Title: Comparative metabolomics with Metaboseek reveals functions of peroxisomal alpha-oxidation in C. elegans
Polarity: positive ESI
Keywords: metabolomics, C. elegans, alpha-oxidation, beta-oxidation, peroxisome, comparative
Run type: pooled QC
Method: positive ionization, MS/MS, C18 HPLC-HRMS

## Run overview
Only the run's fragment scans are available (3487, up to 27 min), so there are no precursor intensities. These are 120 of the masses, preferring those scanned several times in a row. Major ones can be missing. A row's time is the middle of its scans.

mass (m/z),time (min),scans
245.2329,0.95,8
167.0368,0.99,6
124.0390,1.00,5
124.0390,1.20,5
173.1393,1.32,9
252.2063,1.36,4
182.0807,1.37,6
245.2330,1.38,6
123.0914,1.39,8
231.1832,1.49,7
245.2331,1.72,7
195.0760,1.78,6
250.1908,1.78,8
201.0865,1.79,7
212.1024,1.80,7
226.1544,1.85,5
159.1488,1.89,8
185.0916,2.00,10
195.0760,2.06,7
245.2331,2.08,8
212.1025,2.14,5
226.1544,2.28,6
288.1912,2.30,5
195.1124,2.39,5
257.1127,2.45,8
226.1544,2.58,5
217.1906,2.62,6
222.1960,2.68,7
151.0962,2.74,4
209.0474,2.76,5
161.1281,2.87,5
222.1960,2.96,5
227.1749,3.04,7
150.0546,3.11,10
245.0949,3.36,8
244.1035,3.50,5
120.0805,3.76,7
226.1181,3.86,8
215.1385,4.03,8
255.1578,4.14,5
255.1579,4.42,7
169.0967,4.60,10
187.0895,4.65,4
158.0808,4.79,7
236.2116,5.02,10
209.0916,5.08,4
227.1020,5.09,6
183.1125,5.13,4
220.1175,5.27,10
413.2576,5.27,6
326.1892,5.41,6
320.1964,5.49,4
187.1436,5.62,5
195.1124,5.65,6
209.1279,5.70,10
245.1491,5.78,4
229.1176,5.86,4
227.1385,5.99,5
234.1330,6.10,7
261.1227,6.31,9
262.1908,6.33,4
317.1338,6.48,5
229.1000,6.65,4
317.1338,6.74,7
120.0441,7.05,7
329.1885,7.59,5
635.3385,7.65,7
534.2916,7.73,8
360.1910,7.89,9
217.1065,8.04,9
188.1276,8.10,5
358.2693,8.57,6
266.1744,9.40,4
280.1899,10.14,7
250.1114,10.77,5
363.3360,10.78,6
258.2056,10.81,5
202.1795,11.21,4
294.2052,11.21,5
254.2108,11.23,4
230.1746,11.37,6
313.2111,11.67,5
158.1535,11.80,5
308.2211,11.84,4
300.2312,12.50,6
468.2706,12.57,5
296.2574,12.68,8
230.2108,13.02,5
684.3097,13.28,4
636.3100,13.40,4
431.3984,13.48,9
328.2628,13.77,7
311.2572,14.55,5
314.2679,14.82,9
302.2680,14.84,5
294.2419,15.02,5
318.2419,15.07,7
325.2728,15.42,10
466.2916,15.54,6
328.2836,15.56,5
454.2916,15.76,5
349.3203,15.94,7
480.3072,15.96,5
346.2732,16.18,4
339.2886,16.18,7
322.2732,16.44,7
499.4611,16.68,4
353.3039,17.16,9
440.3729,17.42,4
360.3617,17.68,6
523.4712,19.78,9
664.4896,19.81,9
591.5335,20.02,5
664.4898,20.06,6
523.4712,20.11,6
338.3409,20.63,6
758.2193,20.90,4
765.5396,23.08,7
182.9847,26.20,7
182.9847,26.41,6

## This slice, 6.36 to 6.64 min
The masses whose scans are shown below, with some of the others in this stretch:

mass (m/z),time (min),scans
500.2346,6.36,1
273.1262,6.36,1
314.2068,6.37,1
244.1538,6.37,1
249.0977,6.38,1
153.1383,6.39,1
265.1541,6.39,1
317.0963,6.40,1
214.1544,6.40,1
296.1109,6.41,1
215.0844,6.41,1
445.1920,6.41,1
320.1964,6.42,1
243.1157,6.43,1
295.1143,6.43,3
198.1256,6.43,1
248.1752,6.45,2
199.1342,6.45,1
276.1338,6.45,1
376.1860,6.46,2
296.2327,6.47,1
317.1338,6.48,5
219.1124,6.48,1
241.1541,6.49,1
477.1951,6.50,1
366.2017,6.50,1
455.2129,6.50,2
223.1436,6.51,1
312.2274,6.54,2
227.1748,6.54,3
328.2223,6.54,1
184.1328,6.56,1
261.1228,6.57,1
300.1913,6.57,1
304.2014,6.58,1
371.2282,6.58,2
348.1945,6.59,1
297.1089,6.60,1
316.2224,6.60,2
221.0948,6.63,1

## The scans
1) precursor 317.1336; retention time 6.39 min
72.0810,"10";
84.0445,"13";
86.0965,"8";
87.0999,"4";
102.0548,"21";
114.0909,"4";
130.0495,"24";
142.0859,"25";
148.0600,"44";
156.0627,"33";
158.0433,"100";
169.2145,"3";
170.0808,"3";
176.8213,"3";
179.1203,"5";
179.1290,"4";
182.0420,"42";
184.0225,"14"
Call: Ion formula probably C13H21N2O7+. (p = 0.68). Likely class: Carboxylic acids and derivatives.
Annotated peaks:
  148.0600: C5H10NO4+
  142.0859: C7H12NO2+
  130.0495: C5H8NO3+
  102.0548: C4H8NO2+
  86.0965: C5H12N+
  84.0445: C4H6NO+
  72.0810: C4H10N+

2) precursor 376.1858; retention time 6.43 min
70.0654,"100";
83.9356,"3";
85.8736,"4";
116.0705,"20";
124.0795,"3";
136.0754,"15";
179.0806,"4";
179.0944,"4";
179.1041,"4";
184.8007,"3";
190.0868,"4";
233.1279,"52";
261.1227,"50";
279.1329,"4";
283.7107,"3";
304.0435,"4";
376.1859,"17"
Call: Likely formula C19H25N3O5 ([M+H]+, ion C19H26N3O5+). (p = 0.97).
Possible structures for C19H25N3O5 [M+H]+ (probability):
  Pro-Tyr-Pro, O=C(NC(Cc1ccc(O)cc1)C(=O)N1CCCC1C(=O)O)C1CCCN1: 0.46
  Tyr-Pro-Pro, NC(Cc1ccc(O)cc1)C(=O)N1CCCC1C(=O)N1CCCC1C(=O)O: 0.06
  not listed: 0.48
Annotated peaks:
  376.1859: C19H26N3O5+ (precursor)
  261.1227: C14H17N2O3+
  233.1279: C13H17N2O2+
  136.0754: C8H10NO+
  116.0705: C5H10NO2+
  70.0654: C4H8N+

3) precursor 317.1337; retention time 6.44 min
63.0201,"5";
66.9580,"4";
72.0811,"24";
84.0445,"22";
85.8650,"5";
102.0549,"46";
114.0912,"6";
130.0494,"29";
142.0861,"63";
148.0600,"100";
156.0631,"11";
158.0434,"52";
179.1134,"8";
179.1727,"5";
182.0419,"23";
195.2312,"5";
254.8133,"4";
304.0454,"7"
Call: Likely formula C13H20N2O7 ([M+H]+, ion C13H21N2O7+). (p = 0.94).
Possible structures for C13H20N2O7 [M+H]+ (probability):
  CC(=O)C(=O)NC(C(=O)NC(CCC(=O)O)C(=O)O)C(C)C (in silico): 0.12
  not listed: 0.88
Annotated peaks:
  148.0600: C5H10NO4+
  142.0861: C7H12NO2+
  130.0494: C5H8NO3+
  114.0912: C6H12NO+
  102.0549: C4H8NO2+
  84.0445: C4H6NO+
  72.0811: C4H10N+

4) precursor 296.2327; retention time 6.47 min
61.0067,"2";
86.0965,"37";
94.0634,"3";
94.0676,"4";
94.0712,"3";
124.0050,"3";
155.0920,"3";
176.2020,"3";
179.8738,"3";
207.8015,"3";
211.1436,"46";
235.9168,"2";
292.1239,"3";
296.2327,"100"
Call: Likely formula C16H29N3O2 ([M+H]+, ion C16H30N3O2+). (p = 0.79).
Annotated peaks:
  296.2327: C16H30N3O2+ (precursor)
  211.1436: C11H19N2O2+
  86.0965: C5H12N+

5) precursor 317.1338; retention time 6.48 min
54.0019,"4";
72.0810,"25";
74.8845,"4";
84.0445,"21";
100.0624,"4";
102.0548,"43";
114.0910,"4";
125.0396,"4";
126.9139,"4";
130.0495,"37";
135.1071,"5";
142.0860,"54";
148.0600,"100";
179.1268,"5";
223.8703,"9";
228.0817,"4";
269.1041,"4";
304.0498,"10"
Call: Likely formula C13H20N2O7 ([M+H]+, ion C13H21N2O7+). (p = 0.96). Likely class: Carboxylic acids and derivatives.
Possible structures for C13H20N2O7 [M+H]+ (probability):
  CC(=O)C(=O)NC(C(=O)NC(CCC(=O)O)C(=O)O)C(C)C (in silico): 0.12
  not listed: 0.88
Annotated peaks:
  148.0600: C5H10NO4+
  142.0860: C7H12NO2+
  130.0495: C5H8NO3+
  114.0910: C6H12NO+
  102.0548: C4H8NO2+
  84.0445: C4H6NO+
  72.0810: C4H10N+

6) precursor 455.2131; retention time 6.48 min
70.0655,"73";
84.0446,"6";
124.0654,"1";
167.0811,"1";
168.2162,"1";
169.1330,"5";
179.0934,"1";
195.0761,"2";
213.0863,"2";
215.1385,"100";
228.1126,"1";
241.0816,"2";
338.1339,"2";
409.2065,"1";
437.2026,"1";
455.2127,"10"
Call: The ion is C20H31N4O8+. (p = 0.96).
Annotated peaks:
  455.2127: C20H31N4O8+ (precursor)
  215.1385: C10H19N2O3+
  169.1330: C9H17N2O+
  84.0446: C4H6NO+
  70.0655: C4H8N+

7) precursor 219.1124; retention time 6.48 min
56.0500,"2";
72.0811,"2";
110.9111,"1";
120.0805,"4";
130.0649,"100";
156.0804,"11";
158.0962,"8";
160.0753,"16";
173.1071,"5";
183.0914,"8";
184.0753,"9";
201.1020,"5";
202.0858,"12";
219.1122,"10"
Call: Likely formula C12H14N2O2 ([M+H]+, ion C12H15N2O2+). (p = 0.97).
Possible structures for C12H14N2O2 [M+H]+ (probability):
  2-amino-4-(1H-indol-3-yl)butanoic acid, NC(CCc1c[nH]c2ccccc12)C(=O)O: 0.12
  not listed: 0.88
Annotated peaks:
  219.1122: C12H15N2O2+ (precursor)
  202.0858: C12H12NO2+
  201.1020: C12H13N2O+
  184.0753: C12H10NO+
  183.0914: C12H11N2+
  173.1071: C11H13N2+
  160.0753: C10H10NO+
  158.0962: C11H12N+
  156.0804: C11H10N+
  130.0649: C9H8N+
  120.0805: C8H10N+

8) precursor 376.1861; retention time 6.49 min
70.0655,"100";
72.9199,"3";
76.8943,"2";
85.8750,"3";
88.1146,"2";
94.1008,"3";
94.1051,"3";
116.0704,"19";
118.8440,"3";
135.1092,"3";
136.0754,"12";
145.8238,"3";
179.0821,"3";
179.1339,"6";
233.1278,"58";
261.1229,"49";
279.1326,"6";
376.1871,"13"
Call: Likely formula C19H25N3O5 ([M+H]+, ion C19H26N3O5+). (p = 0.97).
Possible structures for C19H25N3O5 [M+H]+ (probability):
  Pro-Tyr-Pro, O=C(NC(Cc1ccc(O)cc1)C(=O)N1CCCC1C(=O)O)C1CCCN1: 0.46
  Tyr-Pro-Pro, NC(Cc1ccc(O)cc1)C(=O)N1CCCC1C(=O)N1CCCC1C(=O)O: 0.06
  not listed: 0.48
Annotated peaks:
  376.1871: C19H26N3O5+ (precursor)
  279.1326: C14H19N2O4+
  261.1229: C14H17N2O3+
  233.1278: C13H17N2O2+
  136.0754: C8H10NO+
  116.0704: C5H10NO2+
  70.0655: C4H8N+

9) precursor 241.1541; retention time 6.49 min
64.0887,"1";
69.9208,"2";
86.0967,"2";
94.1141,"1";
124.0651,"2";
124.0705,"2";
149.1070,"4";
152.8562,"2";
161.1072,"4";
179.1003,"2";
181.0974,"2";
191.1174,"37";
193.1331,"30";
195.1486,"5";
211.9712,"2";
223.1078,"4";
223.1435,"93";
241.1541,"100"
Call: Likely formula C12H20N2O3 ([M+H]+, ion C12H21N2O3+). (p = 0.75).
Possible structures for C12H20N2O3 [M+H]+ (probability):
  CCC(C)(O)c1cnc(CC(C)C)c(=O)n1O: 0.16
  Neohydroxyaspergillic Acid, CC(C)Cc1ncc(C(O)C(C)C)n(O)c1=O: 0.09
  O=C(O)CCCCN1CC2CCCCN2C1=O: 0.04
  not listed: 0.71
Annotated peaks:
  241.1541: C12H21N2O3+ (precursor)
  223.1435: C12H19N2O2+
  195.1486: C11H19N2O+
  193.1331: C11H17N2O+
  191.1174: C11H15N2O+
  161.1072: C10H13N2+

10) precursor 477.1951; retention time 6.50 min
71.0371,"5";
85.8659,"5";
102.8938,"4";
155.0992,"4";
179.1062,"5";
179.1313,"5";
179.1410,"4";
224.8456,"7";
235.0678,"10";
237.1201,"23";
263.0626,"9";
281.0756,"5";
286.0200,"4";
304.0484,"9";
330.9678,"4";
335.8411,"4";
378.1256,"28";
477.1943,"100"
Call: Likely formula C20H30N4O8 ([M+Na]+, ion C20H30N4NaO8+). This ion alone may not settle the call. (p = 0.89).
Annotated peaks:
  477.1943: C20H30N4NaO8+ (precursor)
  378.1256: C15H21N3NaO7+
  281.0756: C12H13N2O6+
  237.1201: C10H18N2NaO3+
  179.1410: C10H20NaO+
  179.1062: C11H15O2+

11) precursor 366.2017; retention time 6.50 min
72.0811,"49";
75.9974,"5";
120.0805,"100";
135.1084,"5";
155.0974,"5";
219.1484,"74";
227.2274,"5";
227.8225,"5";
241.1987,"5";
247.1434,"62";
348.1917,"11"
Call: Likely formula C18H27N3O5 ([M+H]+, ion C18H28N3O5+). (p = 0.96). Likely class: Polypeptides.
Annotated peaks:
  348.1917: C18H26N3O4+
  247.1434: C14H19N2O2+
  219.1484: C13H19N2O+
  120.0805: C8H10N+
  72.0811: C4H10N+

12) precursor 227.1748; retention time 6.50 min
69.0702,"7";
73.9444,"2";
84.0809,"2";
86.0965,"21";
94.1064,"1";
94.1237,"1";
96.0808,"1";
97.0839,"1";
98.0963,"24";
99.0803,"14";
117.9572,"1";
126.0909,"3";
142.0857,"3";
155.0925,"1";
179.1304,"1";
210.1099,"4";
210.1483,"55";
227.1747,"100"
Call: The ion is C12H23N2O2+. (p = 0.98).
Annotated peaks:
  227.1747: C12H23N2O2+ (precursor)
  210.1483: C12H20NO2+
  142.0857: C7H12NO2+
  126.0909: C7H12NO+
  99.0803: C6H11O+
  98.0963: C6H12N+
  86.0965: C5H12N+
  84.0809: C5H10N+
  69.0702: C5H9+

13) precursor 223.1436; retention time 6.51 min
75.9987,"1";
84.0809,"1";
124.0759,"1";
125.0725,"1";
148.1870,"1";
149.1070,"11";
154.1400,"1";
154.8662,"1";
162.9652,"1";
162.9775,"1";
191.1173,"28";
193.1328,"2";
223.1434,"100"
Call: Appears at about the same time as scan 9, and together they fit one molecule, C12H20N2O3, as [M+H]+ there and [M+H-H2O]+ here. That would make the ion C12H19N2O2+.
Annotated peaks:
  223.1434: C12H19N2O2+ (precursor)
  193.1328: C11H17N2O+
  191.1173: C11H15N2O+
  149.1070: C9H13N2+

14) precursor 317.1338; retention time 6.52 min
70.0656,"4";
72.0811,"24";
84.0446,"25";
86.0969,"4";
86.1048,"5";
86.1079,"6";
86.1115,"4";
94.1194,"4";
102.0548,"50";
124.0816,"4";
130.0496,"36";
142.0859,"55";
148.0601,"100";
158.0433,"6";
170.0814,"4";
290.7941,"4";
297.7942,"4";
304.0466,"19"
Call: Likely formula C13H20N2O7 ([M+H]+, ion C13H21N2O7+). (p = 0.96). Likely class: Carboxylic acids and derivatives.
Possible structures for C13H20N2O7 [M+H]+ (probability):
  CC(=O)C(=O)NC(C(=O)NC(CCC(=O)O)C(=O)O)C(C)C (in silico): 0.12
  not listed: 0.88
Annotated peaks:
  148.0601: C5H10NO4+
  142.0859: C7H12NO2+
  130.0496: C5H8NO3+
  102.0548: C4H8NO2+
  86.0969: C5H12N+
  84.0446: C4H6NO+
  72.0811: C4H10N+
  70.0656: C4H8N+

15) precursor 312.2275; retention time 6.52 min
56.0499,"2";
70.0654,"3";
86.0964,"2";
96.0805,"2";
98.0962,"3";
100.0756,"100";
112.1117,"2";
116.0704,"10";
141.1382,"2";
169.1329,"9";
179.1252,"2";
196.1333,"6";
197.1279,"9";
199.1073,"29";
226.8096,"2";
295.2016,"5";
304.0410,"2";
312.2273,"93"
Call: Ion formula probably C16H30N3O3+. (p = 0.71).
Annotated peaks:
  312.2273: C16H30N3O3+ (precursor)
  295.2016: C16H27N2O3+
  199.1073: C9H15N2O3+
  197.1279: C10H17N2O2+
  196.1333: C11H18NO2+
  169.1329: C9H17N2O+
  116.0704: C5H10NO2+
  100.0756: C5H10NO+

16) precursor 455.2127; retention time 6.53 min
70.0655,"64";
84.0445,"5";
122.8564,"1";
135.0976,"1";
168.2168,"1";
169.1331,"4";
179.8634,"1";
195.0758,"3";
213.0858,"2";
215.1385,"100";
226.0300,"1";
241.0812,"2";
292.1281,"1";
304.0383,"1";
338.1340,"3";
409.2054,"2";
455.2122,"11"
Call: Appears at about the same time as scan 10, and the two masses fit one molecule, C20H30N4O8, as [M+Na]+ there and [M+H]+ here. That would make the ion C20H31N4O8+.
Possible structures for C20H30N4O8 [M+H]+ (probability):
  CC(C)C(NC(=O)C1CCCN1C(=O)C(CCC(=O)O)NC(=O)C1CCC(=O)N1)C(=O)O (in silico): 0.20
  not listed: 0.80
Annotated peaks:
  455.2122: C20H31N4O8+ (precursor)
  215.1385: C10H19N2O3+
  84.0445: C4H6NO+
  70.0655: C4H8N+

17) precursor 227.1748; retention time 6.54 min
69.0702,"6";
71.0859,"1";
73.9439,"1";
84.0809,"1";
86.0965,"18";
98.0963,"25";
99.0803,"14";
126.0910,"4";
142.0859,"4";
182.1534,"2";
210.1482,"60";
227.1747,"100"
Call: The ion is C12H23N2O2+. (p = 0.98).
Annotated peaks:
  227.1747: C12H23N2O2+ (precursor)
  210.1482: C12H20NO2+
  142.0859: C7H12NO2+
  126.0910: C7H12NO+
  99.0803: C6H11O+
  98.0963: C6H12N+
  86.0965: C5H12N+
  69.0702: C5H9+

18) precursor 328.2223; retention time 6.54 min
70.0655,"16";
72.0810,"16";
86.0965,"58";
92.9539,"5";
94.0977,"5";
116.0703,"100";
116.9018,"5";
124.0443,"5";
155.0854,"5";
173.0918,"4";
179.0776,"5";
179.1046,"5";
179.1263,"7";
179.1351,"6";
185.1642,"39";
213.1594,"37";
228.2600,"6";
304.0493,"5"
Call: Likely formula C16H29N3O4 ([M+H]+, ion C16H30N3O4+). (p = 0.97). Likely class: Carboxylic acids and derivatives.
Possible structures for C16H29N3O4 [M+H]+ (probability):
  Ile-Val-Pro, CCC(C)C(N)C(=O)NC(C(=O)N1CCCC1C(=O)O)C(C)C: 0.10
  Val-Ile-Pro, CCC(C)C(NC(=O)C(N)C(C)C)C(=O)N1CCCC1C(=O)O: 0.08
  Leu-Val-Pro, CC(C)CC(N)C(=O)NC(C(=O)N1CCCC1C(=O)O)C(C)C: 0.06
  Val-Leu-Pro, CC(C)CC(NC(=O)C(N)C(C)C)C(=O)N1CCCC1C(=O)O: 0.04
  not listed: 0.72
Annotated peaks:
  213.1594: C11H21N2O2+
  185.1642: C10H21N2O+
  173.0918: C7H13N2O3+
  155.0854: C12H11+
  116.0703: C5H10NO2+
  86.0965: C5H12N+
  72.0810: C4H10N+
  70.0655: C4H8N+

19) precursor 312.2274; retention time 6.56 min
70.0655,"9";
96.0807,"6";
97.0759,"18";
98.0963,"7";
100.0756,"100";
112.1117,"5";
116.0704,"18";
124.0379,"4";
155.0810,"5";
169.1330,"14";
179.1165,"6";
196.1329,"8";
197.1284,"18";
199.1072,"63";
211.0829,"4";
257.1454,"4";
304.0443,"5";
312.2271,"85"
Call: Ion formula probably C16H30N3O3+. (p = 0.71).
Annotated peaks:
  312.2271: C16H30N3O3+ (precursor)
  199.1072: C9H15N2O3+
  197.1284: C10H17N2O2+
  196.1329: C11H18NO2+
  179.1165: C10H15N2O+
  169.1330: C9H17N2O+
  155.0810: C7H11N2O2+
  116.0704: C5H10NO2+
  112.1117: C7H14N+
  100.0756: C5H10NO+
  98.0963: C6H12N+
  97.0759: C5H9N2+
  96.0807: C6H10N+
  70.0655: C4H8N+

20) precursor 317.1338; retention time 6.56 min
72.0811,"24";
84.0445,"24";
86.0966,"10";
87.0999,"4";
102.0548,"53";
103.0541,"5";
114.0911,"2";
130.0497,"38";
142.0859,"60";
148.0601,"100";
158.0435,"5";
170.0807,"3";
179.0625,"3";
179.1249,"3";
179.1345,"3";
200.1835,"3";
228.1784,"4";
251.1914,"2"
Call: Likely formula C13H20N2O7 ([M+H]+, ion C13H21N2O7+). (p = 0.97). Likely class: Carboxylic acids and derivatives.
Possible structures for C13H20N2O7 [M+H]+ (probability):
  CC(=O)C(=O)NC(C(=O)NC(CCC(=O)O)C(=O)O)C(C)C (in silico): 0.12
  not listed: 0.88
Annotated peaks:
  148.0601: C5H10NO4+
  142.0859: C7H12NO2+
  130.0497: C5H8NO3+
  103.0541: C8H7+
  102.0548: C4H8NO2+
  86.0966: C5H12N+
  84.0445: C4H6NO+
  72.0811: C4H10N+

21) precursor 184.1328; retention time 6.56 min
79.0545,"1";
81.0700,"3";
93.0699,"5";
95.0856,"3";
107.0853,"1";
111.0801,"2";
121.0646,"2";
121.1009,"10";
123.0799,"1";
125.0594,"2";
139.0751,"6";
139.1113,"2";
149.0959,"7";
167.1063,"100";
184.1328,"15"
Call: The ion is C10H18NO2+. (p = 1.00).
Annotated peaks:
  184.1328: C10H18NO2+ (precursor)
  167.1063: C10H15O2+
  149.0959: C10H13O+
  139.0751: C8H11O2+
  121.1009: C9H13+
  93.0699: C7H9+

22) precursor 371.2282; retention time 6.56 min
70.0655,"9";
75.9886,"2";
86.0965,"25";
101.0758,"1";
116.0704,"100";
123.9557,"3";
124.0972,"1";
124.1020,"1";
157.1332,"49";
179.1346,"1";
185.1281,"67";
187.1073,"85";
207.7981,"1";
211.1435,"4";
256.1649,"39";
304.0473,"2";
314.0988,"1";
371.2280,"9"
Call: Likely formula C17H30N4O5 ([M+H]+, ion C17H31N4O5+). (p = 0.98). Likely class: Polypeptides.
Possible structures for C17H30N4O5 [M+H]+ (probability):
  Ala-Leu-Ala-Pro, CC(C)CC(NC(=O)C(C)N)C(=O)NC(C)C(=O)N1CCCC1C(=O)O: 0.15
  not listed: 0.85
Annotated peaks:
  371.2280: C17H31N4O5+ (precursor)
  256.1649: C12H22N3O3+
  187.1073: C8H15N2O3+
  185.1281: C9H17N2O2+
  157.1332: C8H17N2O+
  116.0704: C5H10NO2+
  86.0965: C5H12N+
  70.0655: C4H8N+

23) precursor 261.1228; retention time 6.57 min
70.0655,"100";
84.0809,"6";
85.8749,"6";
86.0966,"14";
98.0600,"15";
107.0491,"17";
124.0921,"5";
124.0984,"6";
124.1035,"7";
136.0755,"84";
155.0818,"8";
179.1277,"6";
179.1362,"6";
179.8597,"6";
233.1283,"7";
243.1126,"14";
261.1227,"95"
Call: Formula C14H16N2O3, ion [M+H]+. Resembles cyclo(tyrosyl-prolyl) (O=C1C(Cc2ccc(O)cc2)N=C(O)C2CCCN12) but not peak for peak; possibly an isomer. (Carboxylic acids and derivatives).
Annotated peaks:
  261.1227: C14H17N2O3+ (precursor)
  233.1283: C13H17N2O2+
  155.0818: C7H11N2O2+
  136.0755: C8H10NO+
  107.0491: C7H7O+
  98.0600: C5H8NO+
  70.0655: C4H8N+

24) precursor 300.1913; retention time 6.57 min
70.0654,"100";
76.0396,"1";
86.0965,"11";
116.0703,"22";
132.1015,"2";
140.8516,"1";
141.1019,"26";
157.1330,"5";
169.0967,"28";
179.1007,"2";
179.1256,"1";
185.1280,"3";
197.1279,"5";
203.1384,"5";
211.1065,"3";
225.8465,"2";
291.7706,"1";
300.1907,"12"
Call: Likely formula C14H25N3O4 ([M+H]+, ion C14H26N3O4+). (p = 0.98). Likely class: Carboxylic acids and derivatives.
Possible structures for C14H25N3O4 [M+H]+ (probability):
  Ala-Ile-Pro, CCC(C)C(NC(=O)C(C)N)C(=O)N1CCCC1C(=O)O: 0.21
  Ala-Leu-Pro, CC(C)CC(NC(=O)C(C)N)C(=O)N1CCCC1C(=O)O: 0.07
  not listed: 0.72
Annotated peaks:
  300.1907: C14H26N3O4+ (precursor)
  203.1384: C9H19N2O3+
  197.1279: C10H17N2O2+
  169.0967: C8H13N2O2+
  157.1330: C8H17N2O+
  141.1019: C7H13N2O+
  116.0703: C5H10NO2+
  86.0965: C5H12N+
  70.0654: C4H8N+

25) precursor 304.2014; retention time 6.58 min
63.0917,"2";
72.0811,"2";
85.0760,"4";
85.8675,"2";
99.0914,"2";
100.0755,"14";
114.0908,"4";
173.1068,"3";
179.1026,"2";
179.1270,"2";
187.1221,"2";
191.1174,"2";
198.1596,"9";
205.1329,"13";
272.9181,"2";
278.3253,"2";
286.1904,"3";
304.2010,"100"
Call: Likely formula C17H25N3O2 ([M+H]+, ion C17H26N3O2+). (p = 0.74).
Annotated peaks:
  304.2010: C17H26N3O2+ (precursor)
  286.1904: C17H24N3O+
  205.1329: C12H17N2O+
  198.1596: C10H20N3O+
  191.1174: C11H15N2O+
  187.1221: C12H15N2+
  173.1068: C11H13N2+
  114.0908: C6H12NO+
  100.0755: C5H10NO+
  99.0914: C5H11N2+
  85.0760: C4H9N2+
  72.0811: C4H10N+

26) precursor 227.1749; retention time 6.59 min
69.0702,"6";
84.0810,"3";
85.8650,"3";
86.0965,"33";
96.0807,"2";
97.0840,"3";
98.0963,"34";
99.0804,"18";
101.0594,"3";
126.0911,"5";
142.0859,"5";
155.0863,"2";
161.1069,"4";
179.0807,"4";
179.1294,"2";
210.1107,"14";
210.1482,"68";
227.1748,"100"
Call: The ion is C12H23N2O2+. (p = 0.98).
Annotated peaks:
  227.1748: C12H23N2O2+ (precursor)
  210.1482: C12H20NO2+
  161.1069: C10H13N2+
  142.0859: C7H12NO2+
  126.0911: C7H12NO+
  99.0804: C6H11O+
  98.0963: C6H12N+
  86.0965: C5H12N+
  84.0810: C5H10N+
  69.0702: C5H9+

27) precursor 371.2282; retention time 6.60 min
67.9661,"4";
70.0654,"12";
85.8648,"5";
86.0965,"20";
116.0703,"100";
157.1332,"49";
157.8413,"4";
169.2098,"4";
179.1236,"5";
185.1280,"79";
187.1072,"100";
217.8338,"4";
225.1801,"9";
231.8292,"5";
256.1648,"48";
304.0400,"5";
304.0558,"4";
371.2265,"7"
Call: Likely formula C17H30N4O5 ([M+H]+, ion C17H31N4O5+). (p = 0.96). Likely class: Polypeptides.
Possible structures for C17H30N4O5 [M+H]+ (probability):
  Ala-Leu-Ala-Pro, CC(C)CC(NC(=O)C(C)N)C(=O)NC(C)C(=O)N1CCCC1C(=O)O: 0.15
  not listed: 0.85
Annotated peaks:
  371.2265: C17H31N4O5+ (precursor)
  256.1648: C12H22N3O3+
  187.1072: C8H15N2O3+
  185.1280: C9H17N2O2+
  157.1332: C8H17N2O+
  116.0703: C5H10NO2+
  86.0965: C5H12N+
  70.0654: C4H8N+

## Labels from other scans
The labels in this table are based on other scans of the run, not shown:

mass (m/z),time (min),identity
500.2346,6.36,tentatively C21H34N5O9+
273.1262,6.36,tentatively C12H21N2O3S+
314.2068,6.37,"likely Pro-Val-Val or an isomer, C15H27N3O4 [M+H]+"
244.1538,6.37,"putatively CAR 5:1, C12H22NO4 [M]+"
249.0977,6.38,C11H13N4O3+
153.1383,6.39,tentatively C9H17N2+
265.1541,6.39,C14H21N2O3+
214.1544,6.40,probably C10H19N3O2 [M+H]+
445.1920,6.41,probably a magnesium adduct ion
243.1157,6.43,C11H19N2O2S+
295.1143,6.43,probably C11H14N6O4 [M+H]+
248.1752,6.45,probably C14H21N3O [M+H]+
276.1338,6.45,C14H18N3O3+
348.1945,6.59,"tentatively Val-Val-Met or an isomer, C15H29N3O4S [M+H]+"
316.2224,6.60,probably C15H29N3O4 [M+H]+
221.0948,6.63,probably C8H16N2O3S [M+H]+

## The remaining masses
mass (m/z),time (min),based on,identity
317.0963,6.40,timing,probably [M+Na]+ of the molecule that gives 295.1143 (C11H14N6O4)
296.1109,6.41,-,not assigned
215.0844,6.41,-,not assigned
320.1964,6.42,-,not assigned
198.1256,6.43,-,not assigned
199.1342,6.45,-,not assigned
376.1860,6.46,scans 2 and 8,probably C19H25N3O5 [M+H]+
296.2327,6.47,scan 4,probably C16H29N3O2 [M+H]+
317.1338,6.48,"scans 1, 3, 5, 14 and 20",probably C13H20N2O7 [M+H]+
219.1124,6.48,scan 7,probably C12H14N2O2 [M+H]+
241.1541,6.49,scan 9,probably C12H20N2O3 [M+H]+
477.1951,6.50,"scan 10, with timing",probably [M+Na]+ of the molecule that gives 455.2129 (C20H30N4O8)
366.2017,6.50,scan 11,probably C18H27N3O5 [M+H]+
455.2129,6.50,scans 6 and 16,probably C20H30N4O8 [M+H]+
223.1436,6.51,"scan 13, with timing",probably [M+H-H2O]+ of the molecule that gives 241.1541 (C12H20N2O3)
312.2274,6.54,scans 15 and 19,tentatively C16H30N3O3+
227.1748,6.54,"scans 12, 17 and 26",C12H23N2O2+
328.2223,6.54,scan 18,probably C16H29N3O4 [M+H]+
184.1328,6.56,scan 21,C10H18NO2+
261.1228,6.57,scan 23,"tentatively cyclo(tyrosyl-prolyl) or an isomer, C14H16N2O3 [M+H]+"
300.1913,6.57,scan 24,probably C14H25N3O4 [M+H]+
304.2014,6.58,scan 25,probably C17H25N3O2 [M+H]+
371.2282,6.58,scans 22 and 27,probably C17H30N4O5 [M+H]+
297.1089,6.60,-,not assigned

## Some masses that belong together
- At 6.43 min, 2 masses probably come from one molecule, C11H14N6O4: 295.1143 [M+H]+ and 317.0963 [M+Na]+.
- At 6.49 min, 2 masses probably come from one molecule, C12H20N2O3: 241.1541 [M+H]+ and 223.1436 [M+H-H2O]+.
- At 6.50 min, 2 masses probably come from one molecule, C20H30N4O8: 455.2129 [M+H]+ and 477.1951 [M+Na]+.